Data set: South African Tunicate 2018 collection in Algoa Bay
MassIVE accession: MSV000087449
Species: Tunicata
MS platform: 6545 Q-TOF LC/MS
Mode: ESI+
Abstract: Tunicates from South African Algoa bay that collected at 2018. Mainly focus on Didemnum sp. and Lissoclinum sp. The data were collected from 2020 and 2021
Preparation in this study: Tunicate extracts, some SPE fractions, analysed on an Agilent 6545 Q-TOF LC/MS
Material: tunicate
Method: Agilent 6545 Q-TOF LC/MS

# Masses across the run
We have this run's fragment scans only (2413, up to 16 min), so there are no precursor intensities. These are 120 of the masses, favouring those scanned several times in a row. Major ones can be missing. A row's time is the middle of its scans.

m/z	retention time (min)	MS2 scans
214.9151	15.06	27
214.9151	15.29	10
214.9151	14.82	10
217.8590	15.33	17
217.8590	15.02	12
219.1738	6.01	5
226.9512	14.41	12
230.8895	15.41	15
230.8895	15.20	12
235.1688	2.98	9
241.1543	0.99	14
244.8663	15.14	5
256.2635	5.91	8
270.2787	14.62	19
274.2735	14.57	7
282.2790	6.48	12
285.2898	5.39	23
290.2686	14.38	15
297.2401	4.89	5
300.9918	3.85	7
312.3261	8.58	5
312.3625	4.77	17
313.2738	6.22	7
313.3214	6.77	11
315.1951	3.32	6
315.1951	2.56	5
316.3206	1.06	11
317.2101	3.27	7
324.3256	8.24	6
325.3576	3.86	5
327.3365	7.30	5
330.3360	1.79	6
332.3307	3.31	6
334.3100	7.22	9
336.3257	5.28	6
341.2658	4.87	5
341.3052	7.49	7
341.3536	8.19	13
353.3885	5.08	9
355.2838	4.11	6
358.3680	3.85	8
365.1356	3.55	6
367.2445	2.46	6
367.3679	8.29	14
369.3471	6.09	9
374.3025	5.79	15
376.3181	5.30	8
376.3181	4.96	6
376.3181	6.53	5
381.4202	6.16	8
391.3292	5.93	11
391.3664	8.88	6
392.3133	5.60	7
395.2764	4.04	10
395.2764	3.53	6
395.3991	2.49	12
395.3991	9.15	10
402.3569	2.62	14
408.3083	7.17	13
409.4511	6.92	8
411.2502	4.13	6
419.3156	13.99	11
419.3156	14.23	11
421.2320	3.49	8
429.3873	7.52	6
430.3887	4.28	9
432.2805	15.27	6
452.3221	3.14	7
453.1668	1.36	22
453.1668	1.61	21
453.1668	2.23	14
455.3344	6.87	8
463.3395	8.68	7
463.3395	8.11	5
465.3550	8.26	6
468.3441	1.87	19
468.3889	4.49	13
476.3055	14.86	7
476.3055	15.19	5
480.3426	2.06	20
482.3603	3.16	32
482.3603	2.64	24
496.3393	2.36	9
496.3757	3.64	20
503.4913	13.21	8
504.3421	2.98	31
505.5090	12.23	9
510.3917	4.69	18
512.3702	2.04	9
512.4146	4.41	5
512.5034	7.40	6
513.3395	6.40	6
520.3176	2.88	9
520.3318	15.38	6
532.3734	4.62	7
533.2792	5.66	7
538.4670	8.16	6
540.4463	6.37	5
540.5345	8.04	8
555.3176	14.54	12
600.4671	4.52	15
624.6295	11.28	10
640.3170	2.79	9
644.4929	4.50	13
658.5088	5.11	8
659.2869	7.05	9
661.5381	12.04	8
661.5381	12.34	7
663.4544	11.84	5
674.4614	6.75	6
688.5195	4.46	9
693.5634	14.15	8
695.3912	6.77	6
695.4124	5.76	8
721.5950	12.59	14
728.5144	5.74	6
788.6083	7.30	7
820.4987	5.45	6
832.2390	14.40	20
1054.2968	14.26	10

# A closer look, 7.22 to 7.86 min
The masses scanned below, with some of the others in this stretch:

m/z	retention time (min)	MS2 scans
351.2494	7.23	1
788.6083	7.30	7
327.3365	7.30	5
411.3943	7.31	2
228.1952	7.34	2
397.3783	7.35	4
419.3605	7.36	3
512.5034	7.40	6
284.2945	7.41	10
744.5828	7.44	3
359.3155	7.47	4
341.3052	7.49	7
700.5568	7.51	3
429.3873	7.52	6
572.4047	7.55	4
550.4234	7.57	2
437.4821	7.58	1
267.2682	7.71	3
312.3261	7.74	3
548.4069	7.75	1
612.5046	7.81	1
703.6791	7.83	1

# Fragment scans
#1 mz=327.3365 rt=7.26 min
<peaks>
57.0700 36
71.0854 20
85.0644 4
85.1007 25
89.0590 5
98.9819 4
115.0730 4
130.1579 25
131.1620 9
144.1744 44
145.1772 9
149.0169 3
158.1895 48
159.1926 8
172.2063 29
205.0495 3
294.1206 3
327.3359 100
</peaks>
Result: C20H43N2O+; most likely C20H42N2O as [M+H]+. No structure assigned.
Candidates for C20H42N2O [M+H]+, with the chance of each:
1-decyl-3-nonylurea, CCCCCCCCCCNC(=O)NCCCCCCCCC (9%)
1-octyl-3-undecylurea, CCCCCCCCCCCNC(=O)NCCCCCCCC (5%)
none of these (86%)
Annotated peaks:
327.3359 precursor
172.2063 C11H26N+
158.1895 C10H24N+
144.1744 C9H22N+
130.1579 C8H20N+
85.1007 C6H13+
85.0644 C5H9O+
71.0854 C5H11+
57.0700 C4H9+

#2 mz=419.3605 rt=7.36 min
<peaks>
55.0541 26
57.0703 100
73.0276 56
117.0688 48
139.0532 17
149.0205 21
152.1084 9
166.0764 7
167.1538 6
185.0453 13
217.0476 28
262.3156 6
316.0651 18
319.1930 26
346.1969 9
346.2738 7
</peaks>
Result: C24H48N2NaO2+; most likely C24H48N2O2 as [M+Na]+. No structure assigned. This ion alone may not settle the call.
Annotated peaks:
167.1538 C10H19N2+
117.0688 C9H9+
73.0276 C3H5O2+
57.0703 C4H9+
55.0541 C4H7+

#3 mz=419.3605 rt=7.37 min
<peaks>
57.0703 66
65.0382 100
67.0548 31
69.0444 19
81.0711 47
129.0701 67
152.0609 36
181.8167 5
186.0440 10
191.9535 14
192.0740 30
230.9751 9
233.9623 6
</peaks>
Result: C24H48N2NaO2+; most likely C24H48N2O2 as [M+Na]+. No structure assigned. This ion alone may not settle the call.
Annotated peaks:
129.0701 C10H9+
69.0444 C3H5N2+
67.0548 C5H7+
65.0382 C5H5+
57.0703 C4H9+

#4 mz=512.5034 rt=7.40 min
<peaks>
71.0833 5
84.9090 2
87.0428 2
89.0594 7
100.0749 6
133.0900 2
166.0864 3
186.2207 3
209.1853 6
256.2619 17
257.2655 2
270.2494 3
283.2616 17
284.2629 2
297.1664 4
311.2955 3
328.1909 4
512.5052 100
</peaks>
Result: Tentative composition C32H66NO3+.
Annotated peaks:
512.5052 precursor
311.2955 C20H39O2+
283.2616 C18H35O2+
256.2619 C16H34NO+
186.2207 C12H28N+
100.0749 C5H10NO+

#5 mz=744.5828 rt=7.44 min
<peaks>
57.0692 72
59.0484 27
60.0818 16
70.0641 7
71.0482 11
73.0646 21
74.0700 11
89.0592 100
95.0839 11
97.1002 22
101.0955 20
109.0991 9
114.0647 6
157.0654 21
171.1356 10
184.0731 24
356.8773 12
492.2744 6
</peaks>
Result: Tentative composition C38H82NO12+.
Candidates for C38H78O12 [M+NH4]+, with the chance of each:
CCCCCCCCCCCCCCCCOCCOCCOCCOCCOCCOCCOCCOCCOCCOCCOCCO (17%)
CCCCCCCCCCCCCCCOCCOCCOCCOCCOCCOCCOCCOCCOCCOCCOCCOC (3%)
none of these (80%)
Annotated peaks:
157.0654 C11H9O+
101.0955 C6H13O+
97.1002 C7H13+
89.0592 C4H9O2+
73.0646 C4H9O+
71.0482 C4H7O+
59.0484 C3H7O+
57.0692 C4H9+

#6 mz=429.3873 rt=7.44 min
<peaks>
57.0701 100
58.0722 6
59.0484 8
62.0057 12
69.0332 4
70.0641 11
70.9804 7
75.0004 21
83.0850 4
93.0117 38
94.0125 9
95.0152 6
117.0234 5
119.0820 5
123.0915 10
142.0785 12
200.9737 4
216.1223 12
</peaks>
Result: Small ions: 123.0915 C7H11N2+, 59.0484 C3H7O+, 57.0701 C4H9+. Tentative formulas, best first: C25H53N2OS+, score 0.47. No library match.

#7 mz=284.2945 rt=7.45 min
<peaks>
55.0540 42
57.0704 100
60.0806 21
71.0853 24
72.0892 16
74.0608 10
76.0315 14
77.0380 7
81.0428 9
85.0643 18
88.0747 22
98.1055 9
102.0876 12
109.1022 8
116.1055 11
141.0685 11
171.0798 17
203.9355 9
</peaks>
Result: C18H38NO+; most likely C18H37NO as [M+H]+. No structure assigned.
Annotated peaks:
88.0747 C4H10NO+
85.0643 C5H9O+
74.0608 C3H8NO+
71.0853 C5H11+
60.0806 C3H10N+
57.0704 C4H9+
55.0540 C4H7+

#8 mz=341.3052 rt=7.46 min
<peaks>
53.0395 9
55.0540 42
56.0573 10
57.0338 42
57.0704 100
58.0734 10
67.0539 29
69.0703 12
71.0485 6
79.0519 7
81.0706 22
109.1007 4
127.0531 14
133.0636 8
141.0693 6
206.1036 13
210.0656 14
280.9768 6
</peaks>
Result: A weak lead: MG 18:0, C21H42O4, [M+H-H2O]+.
Annotated peaks:
109.1007 C8H13+
81.0706 C6H9+
71.0485 C4H7O+
69.0703 C5H9+
67.0539 C5H7+
57.0704 C4H9+
57.0338 C3H5O+
55.0540 C4H7+
53.0395 C4H5+

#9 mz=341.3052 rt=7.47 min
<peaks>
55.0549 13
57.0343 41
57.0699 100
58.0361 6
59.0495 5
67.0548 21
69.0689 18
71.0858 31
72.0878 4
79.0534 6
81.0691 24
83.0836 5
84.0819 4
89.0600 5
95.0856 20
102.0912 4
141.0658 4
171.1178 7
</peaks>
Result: Composition C21H41O3+; not identified further.
Annotated peaks:
95.0856 C7H11+
81.0691 C6H9+
79.0534 C6H7+
71.0858 C5H11+
69.0689 C5H9+
67.0548 C5H7+
59.0495 C3H7O+
57.0699 C4H9+
57.0343 C3H5O+
55.0549 C4H7+

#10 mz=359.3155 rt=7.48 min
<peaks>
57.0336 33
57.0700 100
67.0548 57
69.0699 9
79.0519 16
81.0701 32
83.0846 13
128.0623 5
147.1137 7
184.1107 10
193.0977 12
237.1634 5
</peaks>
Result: Comes out with scan 8, and the two masses fit one molecule, C21H42O4, as [M+H-H2O]+ there and [M+H]+ here. A weak lead: MG 18:0, C21H42O4, [M+H]+.
Annotated peaks:
83.0846 C6H11+
81.0701 C6H9+
69.0699 C5H9+
67.0548 C5H7+
57.0700 C4H9+
57.0336 C3H5O+

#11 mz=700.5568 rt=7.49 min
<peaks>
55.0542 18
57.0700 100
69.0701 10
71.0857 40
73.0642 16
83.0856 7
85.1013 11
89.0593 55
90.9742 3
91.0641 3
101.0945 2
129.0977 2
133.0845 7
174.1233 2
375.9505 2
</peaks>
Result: C36H78NO11+; most likely C36H74O11 as [M+NH4]+. No structure assigned. Class: Organooxygen compounds.
Candidates for C36H74O11 [M+NH4]+, with the chance of each:
CCCCCCCCCCCCCCCCOCCOCCOCCOCCOCCOCCOCCOCCOCCOCCO (51%)
none of these (49%)
Annotated peaks:
89.0593 C4H9O2+
85.1013 C6H13+
83.0856 C6H11+
73.0642 C4H9O+
71.0857 C5H11+
69.0701 C5H9+
57.0700 C4H9+
55.0542 C4H7+

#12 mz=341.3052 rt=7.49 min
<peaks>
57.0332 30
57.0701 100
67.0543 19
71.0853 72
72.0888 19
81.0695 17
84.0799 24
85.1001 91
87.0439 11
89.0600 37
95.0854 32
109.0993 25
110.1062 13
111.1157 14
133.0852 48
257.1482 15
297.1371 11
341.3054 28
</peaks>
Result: Small ions: 95.0854 C7H11+, 89.0600 C4H9O2+, 87.0439 C4H7O2+, 84.0799 C5H10N+, 81.0695 C6H9+, 71.0853 C5H11+, 67.0543 C5H7+, 57.0701 C4H9+, 57.0332 C3H5O+. Possible markers: 89.0600 (polyethylene glycol unit), 84.0799 (lysine or pipecolate immonium). No confident formula. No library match.

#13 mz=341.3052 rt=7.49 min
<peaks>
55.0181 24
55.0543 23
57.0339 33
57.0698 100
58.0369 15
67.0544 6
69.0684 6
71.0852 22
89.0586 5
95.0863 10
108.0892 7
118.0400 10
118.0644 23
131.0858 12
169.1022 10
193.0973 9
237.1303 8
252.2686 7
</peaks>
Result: A weak lead: MG 18:0, C21H42O4, [M+H-H2O]+.
Annotated peaks:
131.0858 C10H11+
95.0863 C7H11+
71.0852 C5H11+
67.0544 C5H7+
57.0698 C4H9+
57.0339 C3H5O+
55.0543 C4H7+
55.0181 C3H3O+

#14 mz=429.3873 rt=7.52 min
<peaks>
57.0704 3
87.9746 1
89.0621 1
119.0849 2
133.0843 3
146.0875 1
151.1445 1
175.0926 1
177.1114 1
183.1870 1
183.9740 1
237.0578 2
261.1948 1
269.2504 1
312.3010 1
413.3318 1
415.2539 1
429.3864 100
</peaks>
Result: Small ions: 119.0849 C9H11+, 57.0704 C4H9+. No confident formula. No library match.

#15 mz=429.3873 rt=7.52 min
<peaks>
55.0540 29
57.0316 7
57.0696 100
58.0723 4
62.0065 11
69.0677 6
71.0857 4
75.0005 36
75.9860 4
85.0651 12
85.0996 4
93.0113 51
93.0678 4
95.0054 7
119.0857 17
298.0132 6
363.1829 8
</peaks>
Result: Tentative formulas, best first: C25H53N2OS+, score 0.73. The first would be C25H52N2OS as [M+H]+. If C25H53N2OS+: assigned ions: 119.0857 C9H11+, 85.0651 C5H9O+, 62.0065 CH4NS+, 57.0696 C4H9+, 55.0540 C4H7+. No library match.

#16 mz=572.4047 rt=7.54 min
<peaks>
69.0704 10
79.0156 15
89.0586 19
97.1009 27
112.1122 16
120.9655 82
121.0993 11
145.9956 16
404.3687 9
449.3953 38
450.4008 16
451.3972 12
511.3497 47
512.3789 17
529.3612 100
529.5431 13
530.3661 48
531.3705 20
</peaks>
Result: C29H60NNaO6P+; most likely C29H60NO6P as [M+Na]+. No structure assigned. Class: Glycerophospholipids.
Annotated peaks:
529.3612 C27H55NaO6P+ loss of C2H5N
511.3497 C27H53NaO5P+ loss of C2H7NO
449.3953 C27H54NaO3+
112.1122 C7H14N+
97.1009 C7H13+
79.0156 C3H4NaO+
69.0704 C5H9+

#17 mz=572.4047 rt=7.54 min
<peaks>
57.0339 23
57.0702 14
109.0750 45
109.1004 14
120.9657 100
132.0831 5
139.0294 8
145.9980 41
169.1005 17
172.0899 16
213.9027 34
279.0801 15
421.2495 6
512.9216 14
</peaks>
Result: Composition C29H60NNaO6P+; not identified further. A better scan would help confirm this. Much of the strong signal is not assigned to this ion.

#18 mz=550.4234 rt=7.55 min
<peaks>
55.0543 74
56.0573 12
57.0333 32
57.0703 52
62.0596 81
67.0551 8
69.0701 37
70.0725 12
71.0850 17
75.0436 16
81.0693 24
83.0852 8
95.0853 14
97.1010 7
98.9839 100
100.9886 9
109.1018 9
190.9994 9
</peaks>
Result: Comes out with scan 16, and together they fit one molecule, C29H60NO6P, as [M+Na]+ there and [M+H]+ here. A weak lead: LPE O-24:1, C29H60NO6P, [M+H]+.
Annotated peaks:
109.1018 C8H13+
98.9839 H4O4P+
97.1010 C7H13+
95.0853 C7H11+
83.0852 C6H11+
81.0693 C6H9+
75.0436 C3H7O2+
71.0850 C5H11+
69.0701 C5H9+
67.0551 C5H7+
62.0596 C2H8NO+
57.0703 C4H9+
57.0333 C3H5O+
55.0543 C4H7+

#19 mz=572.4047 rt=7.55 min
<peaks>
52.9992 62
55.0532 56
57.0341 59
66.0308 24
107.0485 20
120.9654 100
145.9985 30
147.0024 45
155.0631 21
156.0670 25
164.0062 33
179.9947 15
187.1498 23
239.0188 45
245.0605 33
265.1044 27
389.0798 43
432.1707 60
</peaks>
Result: Appears at about the same time as scan 18, and the two masses fit one molecule, C29H60NO6P, as [M+H]+ there and [M+Na]+ here. That would make the ion C29H60NNaO6P+.

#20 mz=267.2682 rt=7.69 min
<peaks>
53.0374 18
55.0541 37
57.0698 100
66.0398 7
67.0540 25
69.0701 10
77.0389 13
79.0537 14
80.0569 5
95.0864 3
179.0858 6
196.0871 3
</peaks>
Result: Composition C18H35O+; not identified further.
Annotated peaks:
79.0537 C6H7+
69.0701 C5H9+
67.0540 C5H7+
57.0698 C4H9+
55.0541 C4H7+

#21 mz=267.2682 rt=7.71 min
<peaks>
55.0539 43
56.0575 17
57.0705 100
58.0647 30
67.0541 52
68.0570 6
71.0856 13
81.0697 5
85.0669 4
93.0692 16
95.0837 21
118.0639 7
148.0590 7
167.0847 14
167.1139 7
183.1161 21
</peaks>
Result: Composition C18H35O+; not identified further. A better scan would help confirm this.
Candidates, with the chance of each:
stearic acid, CCCCCCCCCCCCCCCCCC(=O)O as [M+H-H2O]+ (6%)
octadecenal, CCCCCCCCC=CCCCCCCCC=O as [M+H]+ (4%)
none of these (90%)
Annotated peaks:
93.0692 C7H9+
81.0697 C6H9+
71.0856 C5H11+
67.0541 C5H7+
57.0705 C4H9+
55.0539 C4H7+

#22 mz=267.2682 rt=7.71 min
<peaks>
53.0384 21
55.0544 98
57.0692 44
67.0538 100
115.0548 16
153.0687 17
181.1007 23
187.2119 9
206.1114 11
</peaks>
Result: Tentative composition C18H35O+.
Annotated peaks:
67.0538 C5H7+
57.0692 C4H9+
55.0544 C4H7+
53.0384 C4H5+

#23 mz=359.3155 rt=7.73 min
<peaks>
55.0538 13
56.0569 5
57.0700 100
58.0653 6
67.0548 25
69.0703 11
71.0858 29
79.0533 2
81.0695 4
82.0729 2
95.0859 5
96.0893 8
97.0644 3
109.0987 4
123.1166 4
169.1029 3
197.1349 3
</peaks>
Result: This mass peaks at the same time as that of scan 8, and the two masses fit one molecule, C21H42O4, as [M+H-H2O]+ there and [M+H]+ here. [M+H]+ of C21H42O4. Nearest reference: MG 18:0; the fit is partial. (monoacylglycerol).
Annotated peaks:
123.1166 C9H15+
95.0859 C7H11+
81.0695 C6H9+
71.0858 C5H11+
69.0703 C5H9+
67.0548 C5H7+
57.0700 C4H9+
55.0538 C4H7+

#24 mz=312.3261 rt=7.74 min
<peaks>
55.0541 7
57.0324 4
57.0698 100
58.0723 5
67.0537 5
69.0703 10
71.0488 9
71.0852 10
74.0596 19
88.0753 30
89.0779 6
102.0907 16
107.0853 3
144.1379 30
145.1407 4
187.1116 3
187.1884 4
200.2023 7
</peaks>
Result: C20H42NO+; most likely C20H41NO as [M+H]+. No structure assigned. Class: Fatty Acyls.
Candidates for C20H41NO [M+H]+, with the chance of each:
Icosanamide, CCCCCCCCCCCCCCCCCCCC(N)=O (6%)
N-dodecyloctanamide, CCCCCCCCCCCCNC(=O)CCCCCCC (6%)
N-butyl-N-octyloctanamide, CCCCCCCCN(CCCC)C(=O)CCCCCCC (4%)
none of these (84%)
Annotated peaks:
144.1379 C8H18NO+
102.0907 C5H12NO+
88.0753 C4H10NO+
74.0596 C3H8NO+
71.0852 C5H11+
71.0488 C4H7O+
69.0703 C5H9+
67.0537 C5H7+
57.0698 C4H9+
55.0541 C4H7+

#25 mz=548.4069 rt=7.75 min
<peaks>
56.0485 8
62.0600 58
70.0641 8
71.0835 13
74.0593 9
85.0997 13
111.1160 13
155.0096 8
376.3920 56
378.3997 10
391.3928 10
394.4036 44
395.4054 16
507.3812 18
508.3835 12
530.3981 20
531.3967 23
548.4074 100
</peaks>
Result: A weak lead: LPE 24:0, C29H60NO7P, [M+H-H2O]+.
Annotated peaks:
548.4074 precursor
530.3981 C29H57NO5P+ loss of H2O
507.3812 C27H56O6P+ loss of C2H3N
394.4036 C26H52NO+
391.3928 C27H51O+
376.3920 C26H50N+
155.0096 C3H8O5P+
111.1160 C8H15+
74.0593 C3H8NO+
70.0641 C4H8N+
62.0600 C2H8NO+
56.0485 C3H6N+

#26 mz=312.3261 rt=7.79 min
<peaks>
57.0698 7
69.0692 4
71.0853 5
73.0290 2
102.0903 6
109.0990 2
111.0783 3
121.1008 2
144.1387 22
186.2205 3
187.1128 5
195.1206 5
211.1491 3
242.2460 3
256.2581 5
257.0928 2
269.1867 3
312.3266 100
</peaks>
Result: C20H42NO+; most likely C20H41NO as [M+H]+. No structure assigned.
Annotated peaks:
312.3266 precursor
186.2205 C12H28N+
144.1387 C8H18NO+
121.1008 C9H13+
102.0903 C5H12NO+
71.0853 C5H11+
69.0692 C5H9+
57.0698 C4H9+

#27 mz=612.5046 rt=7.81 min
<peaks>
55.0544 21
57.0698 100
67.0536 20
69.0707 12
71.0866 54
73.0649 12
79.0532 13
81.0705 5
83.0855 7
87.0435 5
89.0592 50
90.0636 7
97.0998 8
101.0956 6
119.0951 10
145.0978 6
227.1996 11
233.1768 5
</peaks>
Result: C32H70NO9+; most likely C32H66O9 as [M+NH4]+. No structure assigned. Class: Organooxygen compounds.
Candidates for C32H66O9 [M+NH4]+, with the chance of each:
CCCCCCCCCCCCOCC(C)OCC(C)OCC(C)OCC(C)OCCOCCOCCOCCO (18%)
CCCCCCCCCCCCCCCCOCCOCCOCCOCCOCCOCCOCCOCCO (13%)
none of these (69%)
Annotated peaks:
227.1996 C14H27O2+
101.0956 C6H13O+
87.0435 C4H7O2+
83.0855 C6H11+
81.0705 C6H9+
79.0532 C6H7+
73.0649 C4H9O+
69.0707 C5H9+
67.0536 C5H7+
57.0698 C4H9+
55.0544 C4H7+

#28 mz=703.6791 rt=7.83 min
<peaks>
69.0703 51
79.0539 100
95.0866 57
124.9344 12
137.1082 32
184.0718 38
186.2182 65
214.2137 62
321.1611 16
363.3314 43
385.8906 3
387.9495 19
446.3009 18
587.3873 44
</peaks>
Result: Small ions: 79.0539 C6H7+, 69.0703 C5H9+. No confident formula. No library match.

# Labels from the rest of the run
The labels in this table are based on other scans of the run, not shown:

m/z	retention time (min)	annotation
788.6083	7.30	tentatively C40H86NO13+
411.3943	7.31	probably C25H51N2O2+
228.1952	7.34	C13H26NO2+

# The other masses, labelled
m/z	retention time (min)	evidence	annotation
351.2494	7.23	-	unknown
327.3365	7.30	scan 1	probably C20H42N2O [M+H]+
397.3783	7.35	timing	probably [M+H]+ of the molecule that gives 419.3605 (C24H48N2O2)
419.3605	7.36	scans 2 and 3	probably C24H48N2O2 [M+Na]+
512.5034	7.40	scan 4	tentatively C32H66NO3+
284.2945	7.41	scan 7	probably C18H37NO [M+H]+
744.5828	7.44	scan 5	tentatively C38H82NO12+
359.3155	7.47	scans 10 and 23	tentatively MG 18:0, C21H42O4 [M+H]+
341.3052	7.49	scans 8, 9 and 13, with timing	probably [M+H-H2O]+ of the molecule that gives 359.3155 (tentatively MG 18:0)
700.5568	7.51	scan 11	probably C36H74O11 [M+NH4]+
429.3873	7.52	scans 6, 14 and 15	unknown
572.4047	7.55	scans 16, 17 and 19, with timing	probably [M+Na]+ of the molecule that gives 550.4234 (tentatively LPE O-24:1)
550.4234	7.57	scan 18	tentatively LPE O-24:1, C29H60NO6P [M+H]+
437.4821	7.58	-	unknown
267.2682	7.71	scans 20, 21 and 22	C18H35O+
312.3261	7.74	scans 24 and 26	probably C20H41NO [M+H]+
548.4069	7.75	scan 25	tentatively LPE 24:0, C29H60NO7P [M+H-H2O]+
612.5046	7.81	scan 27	probably C32H66O9 [M+NH4]+
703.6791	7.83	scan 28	unknown

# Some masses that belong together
- At 7.36 min, 2 masses probably come from one molecule, C24H48N2O2: 419.3605 [M+Na]+ and 397.3783 [M+H]+.
- At 7.47 min, 2 masses probably come from one molecule, tentatively MG 18:0 (C21H42O4): 359.3155 [M+H]+ and 341.3052 [M+H-H2O]+.
- At 7.57 min, 2 masses probably come from one molecule, tentatively LPE O-24:1 (C29H60NO6P): 550.4234 [M+H]+ and 572.4047 [M+Na]+.